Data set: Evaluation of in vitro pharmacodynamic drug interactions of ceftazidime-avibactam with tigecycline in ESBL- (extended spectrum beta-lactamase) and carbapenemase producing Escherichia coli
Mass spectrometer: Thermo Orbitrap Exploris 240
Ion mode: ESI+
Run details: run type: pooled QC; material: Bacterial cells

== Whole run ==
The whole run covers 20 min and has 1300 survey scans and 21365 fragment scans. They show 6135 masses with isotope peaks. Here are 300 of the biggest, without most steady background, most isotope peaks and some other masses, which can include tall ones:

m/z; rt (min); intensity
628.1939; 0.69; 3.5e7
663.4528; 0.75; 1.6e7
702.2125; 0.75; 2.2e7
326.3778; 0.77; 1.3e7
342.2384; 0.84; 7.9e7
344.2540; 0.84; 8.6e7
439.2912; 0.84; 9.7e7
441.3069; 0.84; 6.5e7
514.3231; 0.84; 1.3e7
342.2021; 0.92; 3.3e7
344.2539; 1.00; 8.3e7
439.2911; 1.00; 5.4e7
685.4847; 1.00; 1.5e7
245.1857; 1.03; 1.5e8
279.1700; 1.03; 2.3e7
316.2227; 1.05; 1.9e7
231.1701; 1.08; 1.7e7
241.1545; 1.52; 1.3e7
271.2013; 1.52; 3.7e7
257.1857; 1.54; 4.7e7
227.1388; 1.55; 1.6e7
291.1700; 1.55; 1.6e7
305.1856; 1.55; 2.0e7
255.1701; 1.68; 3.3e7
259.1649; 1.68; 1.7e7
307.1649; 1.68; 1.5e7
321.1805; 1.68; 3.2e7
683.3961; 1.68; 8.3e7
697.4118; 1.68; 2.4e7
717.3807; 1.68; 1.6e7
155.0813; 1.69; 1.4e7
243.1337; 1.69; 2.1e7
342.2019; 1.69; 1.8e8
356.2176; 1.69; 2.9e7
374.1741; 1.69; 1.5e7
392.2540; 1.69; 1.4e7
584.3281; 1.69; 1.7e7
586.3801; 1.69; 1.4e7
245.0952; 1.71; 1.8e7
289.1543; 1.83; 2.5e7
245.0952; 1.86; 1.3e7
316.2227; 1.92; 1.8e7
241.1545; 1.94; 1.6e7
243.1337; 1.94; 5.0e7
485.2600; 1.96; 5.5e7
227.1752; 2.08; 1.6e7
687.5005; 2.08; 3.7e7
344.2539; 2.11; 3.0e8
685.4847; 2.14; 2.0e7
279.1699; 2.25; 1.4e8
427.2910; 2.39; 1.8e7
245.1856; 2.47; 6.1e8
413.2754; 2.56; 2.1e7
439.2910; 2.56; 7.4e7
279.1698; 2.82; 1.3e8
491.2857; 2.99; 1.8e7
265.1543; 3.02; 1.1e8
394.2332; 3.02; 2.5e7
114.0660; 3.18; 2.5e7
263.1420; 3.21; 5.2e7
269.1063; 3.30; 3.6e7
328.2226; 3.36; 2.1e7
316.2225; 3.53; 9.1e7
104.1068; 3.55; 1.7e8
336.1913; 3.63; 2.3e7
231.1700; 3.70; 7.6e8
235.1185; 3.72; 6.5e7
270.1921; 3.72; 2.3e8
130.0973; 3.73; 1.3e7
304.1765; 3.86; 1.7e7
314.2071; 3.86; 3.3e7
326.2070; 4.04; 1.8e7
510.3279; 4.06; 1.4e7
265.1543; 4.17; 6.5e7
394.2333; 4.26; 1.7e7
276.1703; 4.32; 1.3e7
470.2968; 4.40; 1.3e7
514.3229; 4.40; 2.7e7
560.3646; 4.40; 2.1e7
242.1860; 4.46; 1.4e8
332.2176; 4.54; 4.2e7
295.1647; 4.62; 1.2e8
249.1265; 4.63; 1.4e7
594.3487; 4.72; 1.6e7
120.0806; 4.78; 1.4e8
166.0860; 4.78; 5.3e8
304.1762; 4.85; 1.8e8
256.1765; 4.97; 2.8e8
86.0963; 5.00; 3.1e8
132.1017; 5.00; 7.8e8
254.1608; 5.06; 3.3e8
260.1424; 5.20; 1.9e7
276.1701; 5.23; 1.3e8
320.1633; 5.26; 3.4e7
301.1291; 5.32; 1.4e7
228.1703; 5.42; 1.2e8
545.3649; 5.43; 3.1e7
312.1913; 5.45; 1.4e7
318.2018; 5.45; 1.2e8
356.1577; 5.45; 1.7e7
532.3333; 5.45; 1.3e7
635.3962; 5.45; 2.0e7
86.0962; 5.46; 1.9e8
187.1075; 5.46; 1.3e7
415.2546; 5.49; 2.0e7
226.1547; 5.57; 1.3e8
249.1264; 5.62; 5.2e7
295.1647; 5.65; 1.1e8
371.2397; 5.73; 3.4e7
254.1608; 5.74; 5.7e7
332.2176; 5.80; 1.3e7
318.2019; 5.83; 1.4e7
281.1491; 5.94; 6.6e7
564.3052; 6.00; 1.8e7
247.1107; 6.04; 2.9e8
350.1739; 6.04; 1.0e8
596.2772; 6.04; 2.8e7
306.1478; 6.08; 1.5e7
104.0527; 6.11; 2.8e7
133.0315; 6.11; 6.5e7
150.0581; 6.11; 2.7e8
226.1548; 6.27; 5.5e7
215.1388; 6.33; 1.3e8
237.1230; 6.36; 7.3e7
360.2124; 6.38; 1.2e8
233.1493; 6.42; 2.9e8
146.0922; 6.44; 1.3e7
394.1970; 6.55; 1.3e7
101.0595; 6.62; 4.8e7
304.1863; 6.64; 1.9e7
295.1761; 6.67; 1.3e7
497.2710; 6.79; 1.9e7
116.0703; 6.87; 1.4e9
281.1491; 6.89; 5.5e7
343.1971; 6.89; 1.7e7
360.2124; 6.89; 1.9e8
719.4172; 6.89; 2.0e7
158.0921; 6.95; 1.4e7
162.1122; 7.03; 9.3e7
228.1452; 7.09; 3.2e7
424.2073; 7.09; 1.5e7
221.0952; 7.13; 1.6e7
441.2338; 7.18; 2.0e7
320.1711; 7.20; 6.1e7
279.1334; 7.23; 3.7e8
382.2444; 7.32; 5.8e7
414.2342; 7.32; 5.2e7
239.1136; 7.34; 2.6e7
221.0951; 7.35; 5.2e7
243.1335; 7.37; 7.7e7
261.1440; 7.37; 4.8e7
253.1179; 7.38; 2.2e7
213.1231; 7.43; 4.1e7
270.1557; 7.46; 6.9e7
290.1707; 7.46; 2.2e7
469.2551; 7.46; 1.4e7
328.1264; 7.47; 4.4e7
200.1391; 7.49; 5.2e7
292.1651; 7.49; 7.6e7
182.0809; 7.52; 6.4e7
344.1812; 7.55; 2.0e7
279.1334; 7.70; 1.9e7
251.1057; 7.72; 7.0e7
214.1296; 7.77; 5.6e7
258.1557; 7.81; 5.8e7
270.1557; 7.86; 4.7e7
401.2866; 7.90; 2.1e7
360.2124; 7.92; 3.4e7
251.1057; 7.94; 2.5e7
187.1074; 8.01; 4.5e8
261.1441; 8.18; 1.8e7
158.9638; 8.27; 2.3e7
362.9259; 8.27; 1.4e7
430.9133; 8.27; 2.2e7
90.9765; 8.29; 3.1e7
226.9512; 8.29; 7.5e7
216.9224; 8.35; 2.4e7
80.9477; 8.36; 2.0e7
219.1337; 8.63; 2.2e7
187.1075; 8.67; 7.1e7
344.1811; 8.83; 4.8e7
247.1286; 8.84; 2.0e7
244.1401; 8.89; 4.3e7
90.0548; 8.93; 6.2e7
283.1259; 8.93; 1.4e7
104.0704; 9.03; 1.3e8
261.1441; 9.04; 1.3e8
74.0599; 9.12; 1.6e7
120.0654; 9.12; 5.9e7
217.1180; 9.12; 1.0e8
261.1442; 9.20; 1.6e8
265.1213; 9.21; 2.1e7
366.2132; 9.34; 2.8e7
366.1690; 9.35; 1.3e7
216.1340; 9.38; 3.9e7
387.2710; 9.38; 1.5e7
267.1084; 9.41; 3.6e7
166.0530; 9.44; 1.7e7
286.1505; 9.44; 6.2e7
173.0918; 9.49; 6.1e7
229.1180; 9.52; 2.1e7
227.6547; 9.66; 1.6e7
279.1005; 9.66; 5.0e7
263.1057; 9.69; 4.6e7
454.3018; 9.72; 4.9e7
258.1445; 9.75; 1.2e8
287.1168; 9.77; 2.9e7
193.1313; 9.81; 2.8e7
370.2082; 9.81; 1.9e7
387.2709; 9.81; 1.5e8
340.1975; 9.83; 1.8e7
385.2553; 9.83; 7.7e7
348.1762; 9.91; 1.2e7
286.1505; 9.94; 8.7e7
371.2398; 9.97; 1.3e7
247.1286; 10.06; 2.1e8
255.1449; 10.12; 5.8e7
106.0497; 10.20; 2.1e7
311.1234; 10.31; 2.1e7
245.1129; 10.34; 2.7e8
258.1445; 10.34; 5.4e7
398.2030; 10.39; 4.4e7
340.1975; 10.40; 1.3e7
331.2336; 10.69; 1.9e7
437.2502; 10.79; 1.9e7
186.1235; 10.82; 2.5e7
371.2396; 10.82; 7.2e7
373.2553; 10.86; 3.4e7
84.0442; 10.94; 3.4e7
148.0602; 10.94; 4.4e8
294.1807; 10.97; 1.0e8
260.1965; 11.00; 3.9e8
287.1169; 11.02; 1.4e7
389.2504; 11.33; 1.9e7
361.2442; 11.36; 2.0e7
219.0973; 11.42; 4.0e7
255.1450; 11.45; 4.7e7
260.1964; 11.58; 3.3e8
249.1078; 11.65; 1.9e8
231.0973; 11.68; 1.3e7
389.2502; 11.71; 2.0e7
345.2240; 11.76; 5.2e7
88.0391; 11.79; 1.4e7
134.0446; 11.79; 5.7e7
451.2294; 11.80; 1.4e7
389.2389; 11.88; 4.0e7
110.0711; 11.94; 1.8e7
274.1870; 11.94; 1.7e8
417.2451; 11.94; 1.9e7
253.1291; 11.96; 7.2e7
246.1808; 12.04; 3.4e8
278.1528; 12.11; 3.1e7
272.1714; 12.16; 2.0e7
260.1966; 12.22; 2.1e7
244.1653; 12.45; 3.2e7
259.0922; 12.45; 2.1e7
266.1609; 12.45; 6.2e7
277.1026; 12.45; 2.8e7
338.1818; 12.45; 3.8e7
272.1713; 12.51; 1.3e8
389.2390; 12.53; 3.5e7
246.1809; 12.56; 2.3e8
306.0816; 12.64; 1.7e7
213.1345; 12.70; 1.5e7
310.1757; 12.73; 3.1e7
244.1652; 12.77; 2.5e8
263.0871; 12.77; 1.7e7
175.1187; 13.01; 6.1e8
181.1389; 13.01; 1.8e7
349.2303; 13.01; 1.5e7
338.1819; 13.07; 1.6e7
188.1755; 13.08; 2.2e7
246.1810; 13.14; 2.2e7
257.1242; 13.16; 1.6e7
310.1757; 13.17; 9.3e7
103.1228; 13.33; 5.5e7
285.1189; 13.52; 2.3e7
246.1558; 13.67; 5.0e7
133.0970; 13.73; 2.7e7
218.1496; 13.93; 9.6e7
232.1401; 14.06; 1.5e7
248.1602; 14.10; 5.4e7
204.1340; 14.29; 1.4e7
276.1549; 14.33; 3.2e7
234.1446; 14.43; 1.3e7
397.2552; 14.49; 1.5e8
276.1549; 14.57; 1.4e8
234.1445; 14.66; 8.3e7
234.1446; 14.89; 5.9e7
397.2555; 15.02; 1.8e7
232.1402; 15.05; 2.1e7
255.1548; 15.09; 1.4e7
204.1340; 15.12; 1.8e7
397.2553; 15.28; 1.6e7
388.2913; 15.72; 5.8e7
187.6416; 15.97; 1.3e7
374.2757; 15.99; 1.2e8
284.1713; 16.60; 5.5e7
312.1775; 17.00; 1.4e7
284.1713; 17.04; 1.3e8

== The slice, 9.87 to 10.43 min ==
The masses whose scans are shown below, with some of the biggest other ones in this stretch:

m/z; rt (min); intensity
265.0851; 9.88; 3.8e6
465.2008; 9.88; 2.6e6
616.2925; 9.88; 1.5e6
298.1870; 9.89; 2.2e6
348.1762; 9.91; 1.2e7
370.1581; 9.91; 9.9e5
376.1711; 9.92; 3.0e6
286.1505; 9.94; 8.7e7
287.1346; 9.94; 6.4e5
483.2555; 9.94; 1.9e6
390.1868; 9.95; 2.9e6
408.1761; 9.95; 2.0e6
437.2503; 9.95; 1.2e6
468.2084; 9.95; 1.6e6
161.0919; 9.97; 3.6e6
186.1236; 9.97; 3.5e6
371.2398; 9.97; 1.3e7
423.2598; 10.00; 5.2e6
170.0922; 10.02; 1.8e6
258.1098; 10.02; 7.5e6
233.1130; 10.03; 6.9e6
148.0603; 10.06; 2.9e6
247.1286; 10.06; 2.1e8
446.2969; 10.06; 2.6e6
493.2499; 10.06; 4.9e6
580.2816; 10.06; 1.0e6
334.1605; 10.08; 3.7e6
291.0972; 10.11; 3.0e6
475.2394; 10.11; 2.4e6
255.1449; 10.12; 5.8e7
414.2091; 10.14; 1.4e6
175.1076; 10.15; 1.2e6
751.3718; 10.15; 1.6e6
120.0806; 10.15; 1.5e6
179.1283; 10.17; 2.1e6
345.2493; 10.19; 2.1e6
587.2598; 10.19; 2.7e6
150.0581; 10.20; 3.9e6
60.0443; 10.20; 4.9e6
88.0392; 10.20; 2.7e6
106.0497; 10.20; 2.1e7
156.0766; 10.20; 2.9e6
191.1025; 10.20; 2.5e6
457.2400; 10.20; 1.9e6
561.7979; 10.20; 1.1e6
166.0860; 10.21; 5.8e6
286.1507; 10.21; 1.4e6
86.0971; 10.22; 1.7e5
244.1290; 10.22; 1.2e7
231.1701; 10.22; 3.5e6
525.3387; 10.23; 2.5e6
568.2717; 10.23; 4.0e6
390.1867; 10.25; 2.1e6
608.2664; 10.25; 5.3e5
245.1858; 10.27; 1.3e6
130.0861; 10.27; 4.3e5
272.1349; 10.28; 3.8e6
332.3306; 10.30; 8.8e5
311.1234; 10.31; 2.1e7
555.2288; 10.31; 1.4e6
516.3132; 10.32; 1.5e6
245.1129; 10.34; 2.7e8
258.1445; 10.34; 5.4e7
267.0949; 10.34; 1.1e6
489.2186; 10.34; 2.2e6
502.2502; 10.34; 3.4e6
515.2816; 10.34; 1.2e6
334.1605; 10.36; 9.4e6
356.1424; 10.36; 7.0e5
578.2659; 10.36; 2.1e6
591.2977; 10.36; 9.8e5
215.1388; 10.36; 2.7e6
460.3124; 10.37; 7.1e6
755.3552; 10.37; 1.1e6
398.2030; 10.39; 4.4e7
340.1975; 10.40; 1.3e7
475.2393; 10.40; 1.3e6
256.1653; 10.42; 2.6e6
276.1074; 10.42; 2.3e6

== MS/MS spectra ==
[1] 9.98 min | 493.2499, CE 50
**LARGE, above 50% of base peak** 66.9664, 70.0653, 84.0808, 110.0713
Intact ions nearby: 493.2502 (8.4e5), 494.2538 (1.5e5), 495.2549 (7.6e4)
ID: Ion C20H37N4O10+, likely [2M+H]+ of C10H18N2O5; structure open. Another ion of the same compound would help confirm this. Estimated probability 0.86.
Peak assignments: 110.0713 C5H8N3+ | 84.0808 C5H10N+ | 70.0653 C4H8N+

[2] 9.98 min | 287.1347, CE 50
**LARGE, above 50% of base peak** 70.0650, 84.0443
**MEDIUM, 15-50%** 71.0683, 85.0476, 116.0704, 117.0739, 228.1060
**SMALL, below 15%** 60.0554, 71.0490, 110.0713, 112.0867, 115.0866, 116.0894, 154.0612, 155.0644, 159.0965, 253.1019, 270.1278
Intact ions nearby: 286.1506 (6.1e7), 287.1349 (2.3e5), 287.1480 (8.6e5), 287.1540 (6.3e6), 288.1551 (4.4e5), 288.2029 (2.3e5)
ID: By mass alone: 154.0612 C6H8N3O2+, 116.0704 C5H10NO2+, 115.0866 C5H11N2O+, 112.0867 C5H10N3+, 110.0713 C5H8N3+, 84.0443 C4H6NO+, 71.0490 C4H7O+, 70.0650 C4H8N+. Often a marker: 84.0443 (glutamate or glutamine fragment), 70.0650 (proline immonium); isomers are possible. The spectrum may be mixed.

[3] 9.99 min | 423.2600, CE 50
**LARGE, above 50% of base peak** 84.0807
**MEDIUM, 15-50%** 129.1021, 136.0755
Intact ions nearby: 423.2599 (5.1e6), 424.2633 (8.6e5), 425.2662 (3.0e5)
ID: Ion C21H35N4O5+, likely [M+H]+ of C21H34N4O5; structure open. Estimated probability 1.00.
Peak assignments: 136.0755 C8H10NO+ | 129.1021 C6H13N2O+ | 84.0807 C5H10N+

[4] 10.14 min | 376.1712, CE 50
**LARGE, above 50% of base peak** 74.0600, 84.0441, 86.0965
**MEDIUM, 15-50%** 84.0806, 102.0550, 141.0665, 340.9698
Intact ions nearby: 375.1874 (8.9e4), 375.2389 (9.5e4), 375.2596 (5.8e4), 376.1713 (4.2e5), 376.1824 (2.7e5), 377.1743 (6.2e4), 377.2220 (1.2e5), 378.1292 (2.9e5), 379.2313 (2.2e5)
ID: Ion C15H26N3O8+, likely [M+H]+ of C15H25N3O8; structure open. Estimated probability 0.92. Likely class: Polypeptides. This scan alone may not settle the call.
Peak assignments: 141.0665 C6H9N2O2+ | 102.0550 C4H8NO2+ | 86.0965 C5H12N+ | 84.0806 C5H10N+ | 84.0441 C4H6NO+ | 74.0600 C3H8NO+

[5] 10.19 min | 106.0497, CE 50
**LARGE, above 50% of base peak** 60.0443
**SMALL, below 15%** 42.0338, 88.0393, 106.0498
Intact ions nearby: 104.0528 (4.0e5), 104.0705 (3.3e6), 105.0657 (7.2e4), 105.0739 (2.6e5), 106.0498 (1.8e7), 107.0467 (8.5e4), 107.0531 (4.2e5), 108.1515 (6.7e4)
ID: [M+H]+ of C3H7NO3, probably SERINE, NC(CO)C(=O)O. Estimated probability 0.72.
Peak assignments: 106.0498 C3H8NO3+ precursor | 88.0393 C3H6NO2+ loss of H2O | 60.0443 C2H6NO+ loss of CH2O2 | 42.0338 C2H4N+ loss of CH2O2 + H2O
Candidates for C3H7NO3 [M+H]+, with the chance of each: SERINE, NC(CO)C(=O)O, p=72% | something else, p=28%

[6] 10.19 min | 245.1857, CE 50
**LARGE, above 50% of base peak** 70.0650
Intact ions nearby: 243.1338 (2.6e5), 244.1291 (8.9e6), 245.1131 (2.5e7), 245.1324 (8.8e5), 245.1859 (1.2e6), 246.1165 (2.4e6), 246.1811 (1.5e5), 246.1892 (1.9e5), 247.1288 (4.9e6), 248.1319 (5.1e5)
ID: The ion is C12H25N2O3+. Estimated probability 0.96.
Peak assignments: 70.0650 C4H8N+

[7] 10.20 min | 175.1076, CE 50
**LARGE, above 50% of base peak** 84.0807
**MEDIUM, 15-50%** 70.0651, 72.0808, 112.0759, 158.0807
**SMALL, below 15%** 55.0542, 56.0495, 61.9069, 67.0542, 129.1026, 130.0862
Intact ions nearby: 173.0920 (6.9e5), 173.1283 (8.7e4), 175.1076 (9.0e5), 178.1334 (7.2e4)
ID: Ion C7H15N2O3+, likely [M+H]+ of C7H14N2O3; structure open. Estimated probability 0.96. Likely class: Carboxylic acids and derivatives.
Peak assignments: 158.0807 C7H12NO3+ loss of NH3 | 130.0862 C6H12NO2+ loss of CH3NO | 129.1026 C6H13N2O+ loss of CH2O2 | 112.0759 C6H10NO+ loss of CH5NO2 | 84.0807 C5H10N+ loss of C2H5NO3 | 72.0808 C4H10N+ | 70.0651 C4H8N+ | 67.0542 C5H7+ | 56.0495 C3H6N+ | 55.0542 C4H7+
Candidates for C7H14N2O3 [M+H]+, with the chance of each: N-epsilon-Formyl-L-lysine, NC(CCCCNC=O)C(=O)O, p=10% | N2-Formyl Lysine, NCCCCC(NC=O)C(=O)O, p=3% | something else, p=87%

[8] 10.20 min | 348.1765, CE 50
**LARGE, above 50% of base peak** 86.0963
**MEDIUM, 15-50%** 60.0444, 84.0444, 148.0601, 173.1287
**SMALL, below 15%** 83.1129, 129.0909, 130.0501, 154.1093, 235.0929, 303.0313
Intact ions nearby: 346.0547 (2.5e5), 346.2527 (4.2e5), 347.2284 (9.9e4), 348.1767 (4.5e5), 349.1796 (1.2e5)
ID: Ion C14H26N3O7+, likely [M+H]+ of C14H25N3O7; structure open. Estimated probability 0.97.
Peak assignments: 235.0929 C8H15N2O6+ | 173.1287 C8H17N2O2+ | 148.0601 C5H10NO4+ | 130.0501 C5H8NO3+ | 129.0909 C7H13O2+ | 86.0963 C5H12N+ | 84.0444 C4H6NO+ | 60.0444 C2H6NO+
Candidates for C14H25N3O7 [M+H]+, with the chance of each: Ile-Ser-Glu, CCC(C)C(N)C(=O)NC(CO)C(=O)NC(CCC(=O)O)C(=O)O, p=45% | Ile-Glu-Ser, CCC(C)C(N)C(=O)NC(CCC(=O)O)C(=O)NC(CO)C(=O)O, p=4% | something else, p=51%

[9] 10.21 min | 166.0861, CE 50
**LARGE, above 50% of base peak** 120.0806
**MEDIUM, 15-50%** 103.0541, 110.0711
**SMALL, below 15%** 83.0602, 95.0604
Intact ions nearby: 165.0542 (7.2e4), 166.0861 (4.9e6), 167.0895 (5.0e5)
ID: Ion C9H12NO2+, likely [M+H]+ of C9H11NO2; structure open. Estimated probability 1.00.
Peak assignments: 120.0806 C8H10N+ loss of CH2O2 | 103.0541 C8H7+ loss of CH5NO2
Candidates for C9H11NO2 [M+H]+, with the chance of each: Phenylalanine, NC(Cc1ccccc1)C(=O)O, p=37% | something else, p=63%

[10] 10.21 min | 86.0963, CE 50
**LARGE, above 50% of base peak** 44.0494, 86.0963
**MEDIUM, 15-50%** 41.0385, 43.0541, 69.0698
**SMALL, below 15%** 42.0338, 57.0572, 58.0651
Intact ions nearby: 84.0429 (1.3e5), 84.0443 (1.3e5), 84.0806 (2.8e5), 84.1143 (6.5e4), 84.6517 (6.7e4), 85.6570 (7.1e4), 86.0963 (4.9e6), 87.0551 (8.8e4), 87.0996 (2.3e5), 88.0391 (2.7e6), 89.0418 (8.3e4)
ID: The ion is C5H12N+. Estimated probability 1.00.
Peak assignments: 86.0963 C5H12N+ precursor | 69.0698 C5H9+ loss of NH3 | 58.0651 C3H8N+ loss of C2H4 | 44.0494 C2H6N+ loss of C3H6 | 43.0541 C3H7+ loss of C2H5N | 42.0338 C2H4N+ loss of C3H8 | 41.0385 C3H5+ loss of C2H7N

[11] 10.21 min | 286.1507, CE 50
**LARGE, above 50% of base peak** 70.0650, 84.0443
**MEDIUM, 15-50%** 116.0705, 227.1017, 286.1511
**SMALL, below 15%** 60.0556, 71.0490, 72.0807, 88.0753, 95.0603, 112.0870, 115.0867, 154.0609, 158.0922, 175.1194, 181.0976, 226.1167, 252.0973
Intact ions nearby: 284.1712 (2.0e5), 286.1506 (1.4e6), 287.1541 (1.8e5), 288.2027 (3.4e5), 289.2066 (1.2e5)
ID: Ion C11H20N5O4+, likely [M+H]+ of C11H19N5O4; structure open. Estimated probability 0.93. Likely class: Carboxylic acids and derivatives.
Peak assignments: 286.1511 C11H20N5O4+ precursor | 227.1017 C10H15N2O4+ loss of CH5N3 | 181.0976 C9H13N2O2+ | 175.1194 C6H15N4O2+ | 158.0922 C6H12N3O2+ | 154.0609 C6H8N3O2+ | 116.0705 C5H10NO2+ | 115.0867 C5H11N2O+ | 112.0870 C5H10N3+ | 95.0603 C5H7N2+ | 88.0753 C4H10NO+ | 84.0443 C4H6NO+ | 72.0807 C4H10N+ | 71.0490 C4H7O+ | 70.0650 C4H8N+
Candidates for C11H19N5O4 [M+H]+, with the chance of each: NC(N)=NCCCC(NC(=O)C1CCC(=O)N1)C(=O)O, p=17% | something else, p=83%

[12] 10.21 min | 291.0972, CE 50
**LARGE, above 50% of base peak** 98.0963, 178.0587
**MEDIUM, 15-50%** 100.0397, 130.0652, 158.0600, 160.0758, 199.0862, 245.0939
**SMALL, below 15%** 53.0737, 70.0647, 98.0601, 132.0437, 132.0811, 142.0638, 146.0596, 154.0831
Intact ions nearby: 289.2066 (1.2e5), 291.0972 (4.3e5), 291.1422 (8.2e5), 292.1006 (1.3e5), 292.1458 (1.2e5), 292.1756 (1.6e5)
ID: Ion C14H15N2O5+, likely [M+H]+ of C14H14N2O5; structure open. Estimated probability 0.91.
Peak assignments: 199.0862 C12H11N2O+ loss of C2H4O4 | 160.0758 C10H10NO+ | 158.0600 C10H8NO+ | 146.0596 C9H8NO+ | 132.0811 C9H10N+ | 132.0437 C8H6NO+ | 130.0652 C9H8N+ | 100.0397 C4H6NO2+ | 98.0601 C5H8NO+ | 70.0647 C4H8N+

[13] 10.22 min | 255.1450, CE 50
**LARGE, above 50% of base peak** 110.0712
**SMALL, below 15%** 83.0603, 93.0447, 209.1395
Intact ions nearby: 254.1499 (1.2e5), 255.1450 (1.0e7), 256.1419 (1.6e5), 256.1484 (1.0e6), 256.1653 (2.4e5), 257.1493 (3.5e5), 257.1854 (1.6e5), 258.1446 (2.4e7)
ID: Tentative: histidyl-dl-valine (C11H18N4O3, [M+H]+), CC(C)C(NC(=O)C(N)Cc1c[nH]cn1)C(=O)O, or a close isomer.
Peak assignments: 209.1395 C10H17N4O+ loss of CH2O2 | 110.0712 C5H8N3+ | 93.0447 C5H5N2+ | 83.0603 C4H7N2+

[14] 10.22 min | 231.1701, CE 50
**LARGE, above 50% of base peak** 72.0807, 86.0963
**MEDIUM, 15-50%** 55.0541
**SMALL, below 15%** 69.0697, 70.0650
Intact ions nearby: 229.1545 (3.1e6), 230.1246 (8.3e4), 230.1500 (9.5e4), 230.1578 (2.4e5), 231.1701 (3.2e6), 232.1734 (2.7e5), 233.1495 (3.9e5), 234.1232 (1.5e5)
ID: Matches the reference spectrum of ValylIsoleucine. Formula C11H22N2O3, ion [M+H]+, structure CCC(C)C(NC(=O)C(N)C(C)C)C(=O)O. A positional isomer or stereoisomer could give the same spectrum.
Peak assignments: 86.0963 C5H12N+ | 72.0807 C4H10N+ | 70.0650 C4H8N+ | 55.0541 C4H7+

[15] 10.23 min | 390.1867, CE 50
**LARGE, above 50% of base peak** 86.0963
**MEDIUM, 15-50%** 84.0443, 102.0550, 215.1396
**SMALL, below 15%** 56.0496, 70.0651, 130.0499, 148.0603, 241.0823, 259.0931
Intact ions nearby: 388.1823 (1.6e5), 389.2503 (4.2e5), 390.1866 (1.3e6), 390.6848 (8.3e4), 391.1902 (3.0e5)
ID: Ion C16H28N3O8+, likely [M+H]+ of C16H27N3O8; structure open. Estimated probability 0.98. Likely class: Carboxylic acids and derivatives.
Peak assignments: 259.0931 C10H15N2O6+ | 241.0823 C10H13N2O5+ | 215.1396 C10H19N2O3+ | 148.0603 C5H10NO4+ | 130.0499 C5H8NO3+ | 102.0550 C4H8NO2+ | 86.0963 C5H12N+ | 84.0443 C4H6NO+ | 70.0651 C4H8N+ | 56.0496 C3H6N+
Candidates for C16H27N3O8 [M+H]+, with the chance of each: Leu-Glu-Glu, CC(C)CC(N)C(=O)NC(CCC(=O)O)C(=O)NC(CCC(=O)O)C(=O)O, p=12% | Ile-Glu-Glu, CCC(C)C(N)C(=O)NC(CCC(=O)O)C(=O)NC(CCC(=O)O)C(=O)O, p=10% | something else, p=78%

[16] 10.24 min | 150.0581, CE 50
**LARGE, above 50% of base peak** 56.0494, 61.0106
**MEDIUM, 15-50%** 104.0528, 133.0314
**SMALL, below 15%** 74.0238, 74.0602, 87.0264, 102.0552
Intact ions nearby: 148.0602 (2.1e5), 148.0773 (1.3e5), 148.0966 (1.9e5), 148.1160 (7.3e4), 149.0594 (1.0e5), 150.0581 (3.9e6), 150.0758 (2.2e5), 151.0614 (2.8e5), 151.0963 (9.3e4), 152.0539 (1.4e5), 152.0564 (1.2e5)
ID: Neutral formula C5H11NO2S ([M+H]+); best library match Methionine, SMILES CSCCC(N)C(=O)O. Stereochemistry is not determined.
Peak assignments: 133.0314 C5H9O2S+ loss of NH3 | 104.0528 C4H10NS+ loss of CH2O2 | 102.0552 C4H8NO2+ loss of CH4S | 87.0264 C4H7S+ loss of CH5NO2 | 74.0602 C3H8NO+ loss of C2H4OS | 74.0238 C2H4NO2+ loss of C3H8S | 61.0106 C2H5S+ loss of C3H7NO2 | 56.0494 C3H6N+ loss of C2H6O2S

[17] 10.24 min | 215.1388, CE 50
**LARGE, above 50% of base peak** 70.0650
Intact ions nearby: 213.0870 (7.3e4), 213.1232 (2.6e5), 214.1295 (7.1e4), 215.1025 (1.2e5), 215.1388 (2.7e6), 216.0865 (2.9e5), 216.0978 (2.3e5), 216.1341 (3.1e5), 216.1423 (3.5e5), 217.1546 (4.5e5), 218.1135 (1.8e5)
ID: The ion is C10H19N2O3+. May be an in-source fragment. Estimated probability 1.00.
Peak assignments: 70.0650 C4H8N+

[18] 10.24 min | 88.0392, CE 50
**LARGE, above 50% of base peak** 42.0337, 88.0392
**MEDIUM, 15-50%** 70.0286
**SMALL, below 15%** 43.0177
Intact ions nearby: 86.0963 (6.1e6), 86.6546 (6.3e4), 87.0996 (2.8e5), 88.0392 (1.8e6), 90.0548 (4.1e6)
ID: Elutes with scan 5, and together they fit one molecule, C3H7NO3, as [M+H]+ there and [M+H-H2O]+ here. That would make the ion C3H6NO2+.
Peak assignments: 88.0392 C3H6NO2+ precursor | 70.0286 C3H4NO+ loss of H2O | 43.0177 C2H3O+ loss of CH3NO | 42.0337 C2H4N+ loss of CH2O2
Candidates for C3H5NO2 [M+H]+, with the chance of each: Dehydroalanine, C=C(N)C(=O)O, p=22% | aziridine-2-carboxylic acid, O=C(O)C1CN1, p=7% | something else, p=71%

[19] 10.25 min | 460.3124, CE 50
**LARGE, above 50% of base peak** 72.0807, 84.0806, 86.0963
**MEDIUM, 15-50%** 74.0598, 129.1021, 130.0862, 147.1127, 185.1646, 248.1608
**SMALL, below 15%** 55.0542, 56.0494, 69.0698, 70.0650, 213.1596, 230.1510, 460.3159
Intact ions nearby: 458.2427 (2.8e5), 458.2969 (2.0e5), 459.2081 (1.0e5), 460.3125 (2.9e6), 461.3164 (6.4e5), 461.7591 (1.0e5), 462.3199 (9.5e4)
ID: The ion is C21H42N5O6+. Estimated probability 1.00.
Peak assignments: 460.3159 C21H42N5O6+ precursor | 248.1608 C10H22N3O4+ | 213.1596 C11H21N2O2+ | 185.1646 C10H21N2O+ | 147.1127 C6H15N2O2+ | 130.0862 C6H12NO2+ | 129.1021 C6H13N2O+ | 86.0963 C5H12N+ | 84.0806 C5H10N+ | 74.0598 C3H8NO+ | 72.0807 C4H10N+ | 70.0650 C4H8N+ | 69.0698 C5H9+ | 56.0494 C3H6N+ | 55.0542 C4H7+

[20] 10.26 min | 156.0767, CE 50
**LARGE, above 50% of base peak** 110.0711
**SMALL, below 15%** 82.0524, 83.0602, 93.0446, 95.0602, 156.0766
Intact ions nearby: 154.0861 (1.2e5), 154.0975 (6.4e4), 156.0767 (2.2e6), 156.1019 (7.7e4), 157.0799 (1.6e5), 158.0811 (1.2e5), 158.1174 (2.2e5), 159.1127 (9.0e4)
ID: [M+H]+, C6H9N3O2, NC(Cc1cnc[nH]1)C(=O)O, histidine [level 2].
Peak assignments: 156.0766 C6H10N3O2+ precursor | 110.0711 C5H8N3+ histidine immonium | 95.0602 C5H7N2+ loss of CH3NO2 | 93.0446 C5H5N2+ loss of CH5NO2 | 83.0602 C4H7N2+ loss of C2H3NO2

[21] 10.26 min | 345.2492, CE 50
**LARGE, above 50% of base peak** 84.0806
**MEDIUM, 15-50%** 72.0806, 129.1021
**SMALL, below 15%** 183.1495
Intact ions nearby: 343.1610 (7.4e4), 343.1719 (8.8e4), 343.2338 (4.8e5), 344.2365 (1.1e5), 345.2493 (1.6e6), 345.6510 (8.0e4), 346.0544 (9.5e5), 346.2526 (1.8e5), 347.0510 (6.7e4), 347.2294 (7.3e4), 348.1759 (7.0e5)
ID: Ion C16H33N4O4+, likely [M+H]+ of C16H32N4O4; structure open. Estimated probability 0.99.
Peak assignments: 183.1495 C10H19N2O+ | 129.1021 C6H13N2O+ | 84.0806 C5H10N+ | 72.0806 C4H10N+

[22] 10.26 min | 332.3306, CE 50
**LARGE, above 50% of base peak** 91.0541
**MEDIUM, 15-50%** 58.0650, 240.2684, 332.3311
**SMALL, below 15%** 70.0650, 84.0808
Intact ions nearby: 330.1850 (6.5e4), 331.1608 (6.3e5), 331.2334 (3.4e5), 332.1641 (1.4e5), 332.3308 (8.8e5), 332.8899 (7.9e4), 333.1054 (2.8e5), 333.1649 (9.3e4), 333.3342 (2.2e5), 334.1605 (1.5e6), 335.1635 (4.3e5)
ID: Benzyl-dimethyl-tetradecylammonium, CCCCCCCCCCCCCC[N+](C)(C)Cc1ccccc1 or a close isomer (C23H42N, [M]+). Estimated probability 0.97.
Peak assignments: 332.3311 C23H42N+ precursor | 240.2684 C16H34N+ loss of C7H8 | 91.0541 C7H7+ | 84.0808 C5H10N+ | 70.0650 C4H8N+ | 58.0650 C3H8N+

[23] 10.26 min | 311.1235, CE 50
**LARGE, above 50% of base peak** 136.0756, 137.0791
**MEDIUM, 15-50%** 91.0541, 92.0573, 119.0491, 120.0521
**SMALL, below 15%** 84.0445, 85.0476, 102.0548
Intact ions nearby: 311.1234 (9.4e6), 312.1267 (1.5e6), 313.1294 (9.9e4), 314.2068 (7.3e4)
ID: Ion C14H19N2O6+, likely [M+H]+ of C14H18N2O6; structure open. Estimated probability 1.00.
Peak assignments: 136.0756 C8H10NO+ | 119.0491 C8H7O+ | 102.0548 C4H8NO2+ | 91.0541 C7H7+ | 84.0445 C4H6NO+
Candidates for C14H18N2O6 [M+H]+, with the chance of each: tyrosylglutamic acid, NC(Cc1ccc(O)cc1)C(=O)NC(CCC(=O)O)C(=O)O, p=48% | something else, p=52%

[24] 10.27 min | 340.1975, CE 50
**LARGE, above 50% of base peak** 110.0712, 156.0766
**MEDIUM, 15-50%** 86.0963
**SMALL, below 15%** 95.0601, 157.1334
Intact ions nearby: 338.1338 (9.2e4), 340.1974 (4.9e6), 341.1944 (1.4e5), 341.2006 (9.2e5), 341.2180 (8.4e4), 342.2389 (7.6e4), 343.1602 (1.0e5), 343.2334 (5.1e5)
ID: Ion C15H26N5O4+, likely [M+H]+ of C15H25N5O4; structure open. Estimated probability 1.00. Likely class: Polypeptides.
Peak assignments: 157.1334 C8H17N2O+ | 156.0766 C6H10N3O2+ | 110.0712 C5H8N3+ | 95.0601 C5H7N2+ | 86.0963 C5H12N+
Candidates for C15H25N5O4 [M+H]+, with the chance of each: CCC(C)C(NC(=O)C(C)N)C(=O)NC(Cc1cnc[nH]1)C(=O)O, p=46% | CC(C)CC(NC(=O)C(C)N)C(=O)NC(Cc1cnc[nH]1)C(=O)O, p=5% | something else, p=49%

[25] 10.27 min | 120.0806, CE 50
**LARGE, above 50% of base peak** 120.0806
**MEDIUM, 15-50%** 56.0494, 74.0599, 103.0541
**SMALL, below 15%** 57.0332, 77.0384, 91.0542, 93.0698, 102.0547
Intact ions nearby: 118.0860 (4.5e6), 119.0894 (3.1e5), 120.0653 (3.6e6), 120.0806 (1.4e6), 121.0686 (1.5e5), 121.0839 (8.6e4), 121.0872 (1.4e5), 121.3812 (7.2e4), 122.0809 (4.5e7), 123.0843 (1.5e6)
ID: The ion is C8H10N+. May be an in-source fragment. Estimated probability 1.00.
Peak assignments: 120.0806 C8H10N+ precursor | 103.0541 C8H7+ loss of NH3 | 93.0698 C7H9+ loss of HCN | 91.0542 C7H7+ loss of CH3N | 77.0384 C6H5+ loss of C2H5N | 56.0494 C3H6N+ loss of C5H4

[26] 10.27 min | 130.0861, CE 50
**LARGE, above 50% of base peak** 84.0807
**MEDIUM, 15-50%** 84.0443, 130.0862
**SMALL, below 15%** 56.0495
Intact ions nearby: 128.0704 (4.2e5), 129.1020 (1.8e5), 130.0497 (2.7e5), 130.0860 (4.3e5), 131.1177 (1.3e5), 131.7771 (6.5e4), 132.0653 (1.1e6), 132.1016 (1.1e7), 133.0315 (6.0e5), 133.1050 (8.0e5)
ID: The ion is C6H12NO2+. Estimated probability 1.00. Likely class: Carboxylic acids and derivatives. May be an in-source fragment.
Peak assignments: 130.0862 C6H12NO2+ precursor | 84.0807 C5H10N+ loss of CH2O2 | 84.0443 C4H6NO+ loss of C2H6O | 56.0495 C3H6N+ loss of C3H6O2

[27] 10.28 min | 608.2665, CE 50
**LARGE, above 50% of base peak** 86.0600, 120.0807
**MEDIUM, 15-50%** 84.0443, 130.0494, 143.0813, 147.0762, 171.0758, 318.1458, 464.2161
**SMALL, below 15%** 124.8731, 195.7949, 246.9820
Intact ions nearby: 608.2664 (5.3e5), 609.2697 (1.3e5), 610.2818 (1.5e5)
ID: Ion C26H38N7O10+, likely [M+H]+ of C26H37N7O10; structure open. Estimated probability 0.90.
Peak assignments: 318.1458 C17H16N7+ | 171.0758 C7H11N2O3+ | 147.0762 C5H11N2O3+ | 143.0813 C6H11N2O2+ | 130.0494 C5H8NO3+ | 120.0807 C8H10N+ | 86.0600 C4H8NO+ | 84.0443 C4H6NO+

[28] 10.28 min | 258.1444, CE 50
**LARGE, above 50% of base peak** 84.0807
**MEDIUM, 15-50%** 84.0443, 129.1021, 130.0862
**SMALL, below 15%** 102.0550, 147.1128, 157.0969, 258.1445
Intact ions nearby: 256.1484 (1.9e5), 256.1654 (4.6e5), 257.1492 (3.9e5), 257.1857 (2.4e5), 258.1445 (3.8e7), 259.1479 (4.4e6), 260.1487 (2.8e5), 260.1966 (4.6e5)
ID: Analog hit: a known compound | NC(CCCCNC(=O)CCC(N)C(=O)O)C(=O)O | [M+H]+ | delta -18.0106 | -H2O. Ion formula C11H20N3O4+. Probably water lost: an anhydro form, or an in-source dehydration ion of the same compound; the site is not known. The link is tentative.
Peak assignments: 258.1445 C11H20N3O4+ precursor | 147.1128 C6H15N2O2+ | 130.0862 C6H12NO2+ | 129.1021 C6H13N2O+ | 102.0550 C4H8NO2+ | 84.0807 C5H10N+ | 84.0443 C4H6NO+

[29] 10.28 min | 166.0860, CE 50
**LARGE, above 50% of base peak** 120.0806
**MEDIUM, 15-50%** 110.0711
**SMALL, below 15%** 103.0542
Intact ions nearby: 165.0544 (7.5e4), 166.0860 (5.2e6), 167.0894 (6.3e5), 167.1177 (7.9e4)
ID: [M+H]+ of Phenylalanine (C9H11NO2); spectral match. NC(Cc1ccccc1)C(=O)O.
Peak assignments: 120.0806 C8H10N+ loss of CH2O2 | 103.0542 C8H7+ loss of CH5NO2

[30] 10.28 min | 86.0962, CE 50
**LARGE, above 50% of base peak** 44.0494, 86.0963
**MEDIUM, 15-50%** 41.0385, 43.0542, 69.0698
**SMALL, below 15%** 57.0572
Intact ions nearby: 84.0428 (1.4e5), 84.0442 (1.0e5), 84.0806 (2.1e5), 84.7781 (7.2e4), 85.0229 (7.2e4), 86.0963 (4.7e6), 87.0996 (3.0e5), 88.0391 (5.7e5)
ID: Appears at about the same time as scan 15, which has this ion among its fragments, so it may be a piece formed before the scan. From this scan alone: The ion is C5H12N+. May be an in-source fragment. Estimated probability 1.00.
Peak assignments: 86.0963 C5H12N+ precursor | 69.0698 C5H9+ loss of NH3 | 44.0494 C2H6N+ loss of C3H6 | 43.0542 C3H7+ loss of C2H5N | 41.0385 C3H5+ loss of C2H7N

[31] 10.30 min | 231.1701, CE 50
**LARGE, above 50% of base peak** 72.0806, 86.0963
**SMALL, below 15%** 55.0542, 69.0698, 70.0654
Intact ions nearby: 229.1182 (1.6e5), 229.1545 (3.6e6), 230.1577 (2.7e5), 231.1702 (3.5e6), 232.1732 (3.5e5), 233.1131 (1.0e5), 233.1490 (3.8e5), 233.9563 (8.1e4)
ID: [M+H]+ of ValylIsoleucine (C11H22N2O3); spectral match. CCC(C)C(NC(=O)C(N)C(C)C)C(=O)O No standard was run, so an isomer is possible.
Peak assignments: 86.0963 C5H12N+ | 72.0806 C4H10N+ | 70.0654 C4H8N+ | 55.0542 C4H7+

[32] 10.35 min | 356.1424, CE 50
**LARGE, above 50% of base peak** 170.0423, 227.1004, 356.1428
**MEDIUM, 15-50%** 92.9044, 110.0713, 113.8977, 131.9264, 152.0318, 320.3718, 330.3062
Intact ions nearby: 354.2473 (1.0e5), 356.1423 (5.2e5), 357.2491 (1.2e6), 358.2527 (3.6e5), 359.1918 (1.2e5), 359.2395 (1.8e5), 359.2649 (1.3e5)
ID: Ion C13H23N3NaO7+, likely [M+Na]+ of C13H23N3O7; structure open. Estimated probability 0.95.
Peak assignments: 356.1428 C13H23N3NaO7+ precursor | 227.1004 C8H16N2NaO4+ | 170.0423 C5H9NNaO4+ | 152.0318 C5H7NNaO3+ | 110.0713 C5H8N3+

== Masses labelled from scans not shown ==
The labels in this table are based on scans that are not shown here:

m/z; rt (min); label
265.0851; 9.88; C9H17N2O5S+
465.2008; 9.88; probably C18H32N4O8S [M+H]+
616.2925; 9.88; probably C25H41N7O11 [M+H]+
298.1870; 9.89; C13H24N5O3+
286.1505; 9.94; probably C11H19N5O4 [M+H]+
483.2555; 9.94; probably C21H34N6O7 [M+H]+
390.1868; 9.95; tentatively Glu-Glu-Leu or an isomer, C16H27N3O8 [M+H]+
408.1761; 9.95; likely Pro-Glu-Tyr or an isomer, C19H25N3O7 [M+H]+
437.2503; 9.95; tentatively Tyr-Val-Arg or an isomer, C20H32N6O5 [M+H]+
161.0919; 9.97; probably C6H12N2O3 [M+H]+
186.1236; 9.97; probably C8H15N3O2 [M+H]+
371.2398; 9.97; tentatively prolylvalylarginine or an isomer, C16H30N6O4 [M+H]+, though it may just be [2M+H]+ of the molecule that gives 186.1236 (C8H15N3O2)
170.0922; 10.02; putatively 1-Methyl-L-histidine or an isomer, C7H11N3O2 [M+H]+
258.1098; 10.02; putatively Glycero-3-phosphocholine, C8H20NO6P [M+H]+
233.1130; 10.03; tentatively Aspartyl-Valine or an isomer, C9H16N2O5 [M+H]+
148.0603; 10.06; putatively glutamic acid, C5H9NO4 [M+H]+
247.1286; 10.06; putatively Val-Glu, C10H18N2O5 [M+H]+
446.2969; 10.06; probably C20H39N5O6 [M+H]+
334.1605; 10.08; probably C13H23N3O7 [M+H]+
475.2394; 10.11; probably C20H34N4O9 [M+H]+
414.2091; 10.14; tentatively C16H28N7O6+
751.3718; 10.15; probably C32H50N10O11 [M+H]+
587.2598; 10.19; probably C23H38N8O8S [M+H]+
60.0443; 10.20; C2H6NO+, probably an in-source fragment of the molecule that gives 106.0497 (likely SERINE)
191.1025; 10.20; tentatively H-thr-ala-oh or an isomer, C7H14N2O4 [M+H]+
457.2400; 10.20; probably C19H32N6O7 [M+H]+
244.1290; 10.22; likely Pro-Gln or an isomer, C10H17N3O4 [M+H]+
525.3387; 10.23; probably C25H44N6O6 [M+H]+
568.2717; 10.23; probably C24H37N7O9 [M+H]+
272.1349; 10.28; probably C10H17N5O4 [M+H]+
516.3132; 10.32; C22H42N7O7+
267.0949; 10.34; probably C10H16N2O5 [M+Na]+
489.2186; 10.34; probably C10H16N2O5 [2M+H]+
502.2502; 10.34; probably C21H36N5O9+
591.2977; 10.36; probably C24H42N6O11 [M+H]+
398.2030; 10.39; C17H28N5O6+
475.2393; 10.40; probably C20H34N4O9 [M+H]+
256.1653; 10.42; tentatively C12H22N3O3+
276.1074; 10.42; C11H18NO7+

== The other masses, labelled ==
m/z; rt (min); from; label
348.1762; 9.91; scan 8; probably C14H25N3O7 [M+H]+
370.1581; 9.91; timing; probably [M+Na]+ of the molecule that gives 348.1762 (C14H25N3O7)
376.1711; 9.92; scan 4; probably C15H25N3O8 [M+H]+
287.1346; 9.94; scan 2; no label
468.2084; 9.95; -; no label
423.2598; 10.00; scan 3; probably C21H34N4O5 [M+H]+
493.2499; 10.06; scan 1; probably C10H18N2O5 [2M+H]+
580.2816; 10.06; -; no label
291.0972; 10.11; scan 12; probably C14H14N2O5 [M+H]+
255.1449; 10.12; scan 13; tentatively histidyl-dl-valine or an isomer, C11H18N4O3 [M+H]+
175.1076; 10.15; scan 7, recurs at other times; probably C7H14N2O3 [M+H]+ (perhaps background, or a peak's tail)
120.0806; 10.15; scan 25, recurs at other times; C8H10N+ (perhaps background, or a peak's tail)
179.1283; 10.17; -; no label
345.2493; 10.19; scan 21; probably C16H32N4O4 [M+H]+
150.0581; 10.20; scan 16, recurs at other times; putatively Methionine, C5H11NO2S [M+H]+ (perhaps background, or a peak's tail)
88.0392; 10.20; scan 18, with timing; probably [M+H-H2O]+ of the molecule that gives 106.0497 (likely SERINE)
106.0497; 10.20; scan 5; likely SERINE, C3H7NO3 [M+H]+
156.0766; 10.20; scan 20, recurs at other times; putatively histidine, C6H9N3O2 [M+H]+ (perhaps background, or a peak's tail)
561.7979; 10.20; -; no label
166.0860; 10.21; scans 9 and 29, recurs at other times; putatively Phenylalanine, C9H11NO2 [M+H]+ (perhaps background, or a peak's tail)
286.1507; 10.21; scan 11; probably C11H19N5O4 [M+H]+
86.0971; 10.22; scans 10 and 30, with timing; C5H12N+, probably an in-source fragment of the molecule that gives 390.1867 (C16H27N3O8)
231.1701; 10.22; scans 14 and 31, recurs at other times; putatively ValylIsoleucine or an isomer, C11H22N2O3 [M+H]+ (perhaps background, or a peak's tail)
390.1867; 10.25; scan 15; probably C16H27N3O8 [M+H]+
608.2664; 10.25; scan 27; probably C26H37N7O10 [M+H]+
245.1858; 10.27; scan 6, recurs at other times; C12H25N2O3+ (perhaps background, or a peak's tail)
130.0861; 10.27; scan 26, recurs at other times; C6H12NO2+ (perhaps background, or a peak's tail)
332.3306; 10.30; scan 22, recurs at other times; Benzyl-dimethyl-tetradecylammonium or an isomer, C23H42N [M]+, usually a lab contaminant (perhaps background, or a peak's tail)
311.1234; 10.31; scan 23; probably C14H18N2O6 [M+H]+
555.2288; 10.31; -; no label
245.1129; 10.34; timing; probably [M+H]+ of the molecule that gives 267.0949 (C10H16N2O5)
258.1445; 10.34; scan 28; C11H20N3O4+
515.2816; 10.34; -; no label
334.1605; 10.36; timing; probably [M+H]+ of the molecule that gives 356.1424 (C13H23N3O7)
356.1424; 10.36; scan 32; probably C13H23N3O7 [M+Na]+
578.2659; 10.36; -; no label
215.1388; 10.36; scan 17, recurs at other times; C10H19N2O3+ (perhaps background, or a peak's tail)
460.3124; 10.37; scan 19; C21H42N5O6+
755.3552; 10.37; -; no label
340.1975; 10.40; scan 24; probably C15H25N5O4 [M+H]+

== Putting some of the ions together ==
- At 9.91 min, 2 masses probably come from one molecule, C14H25N3O7: 348.1762 [M+H]+ and 370.1581 [M+Na]+.
- At 10.20 min, 3 masses probably come from one molecule, likely SERINE (C3H7NO3): 106.0497 [M+H]+, 88.0392 [M+H-H2O]+ and 60.0443 fragment.
- At 10.25 min, 2 masses probably come from one molecule, C16H27N3O8: 390.1867 [M+H]+ and 86.0971 fragment.
- At 10.34 min, 2 masses probably come from one molecule, C10H16N2O5: 267.0949 [M+Na]+ and 245.1129 [M+H]+.
- At 10.36 min, 2 masses probably come from one molecule, C13H23N3O7: 356.1424 [M+Na]+ and 334.1605 [M+H]+.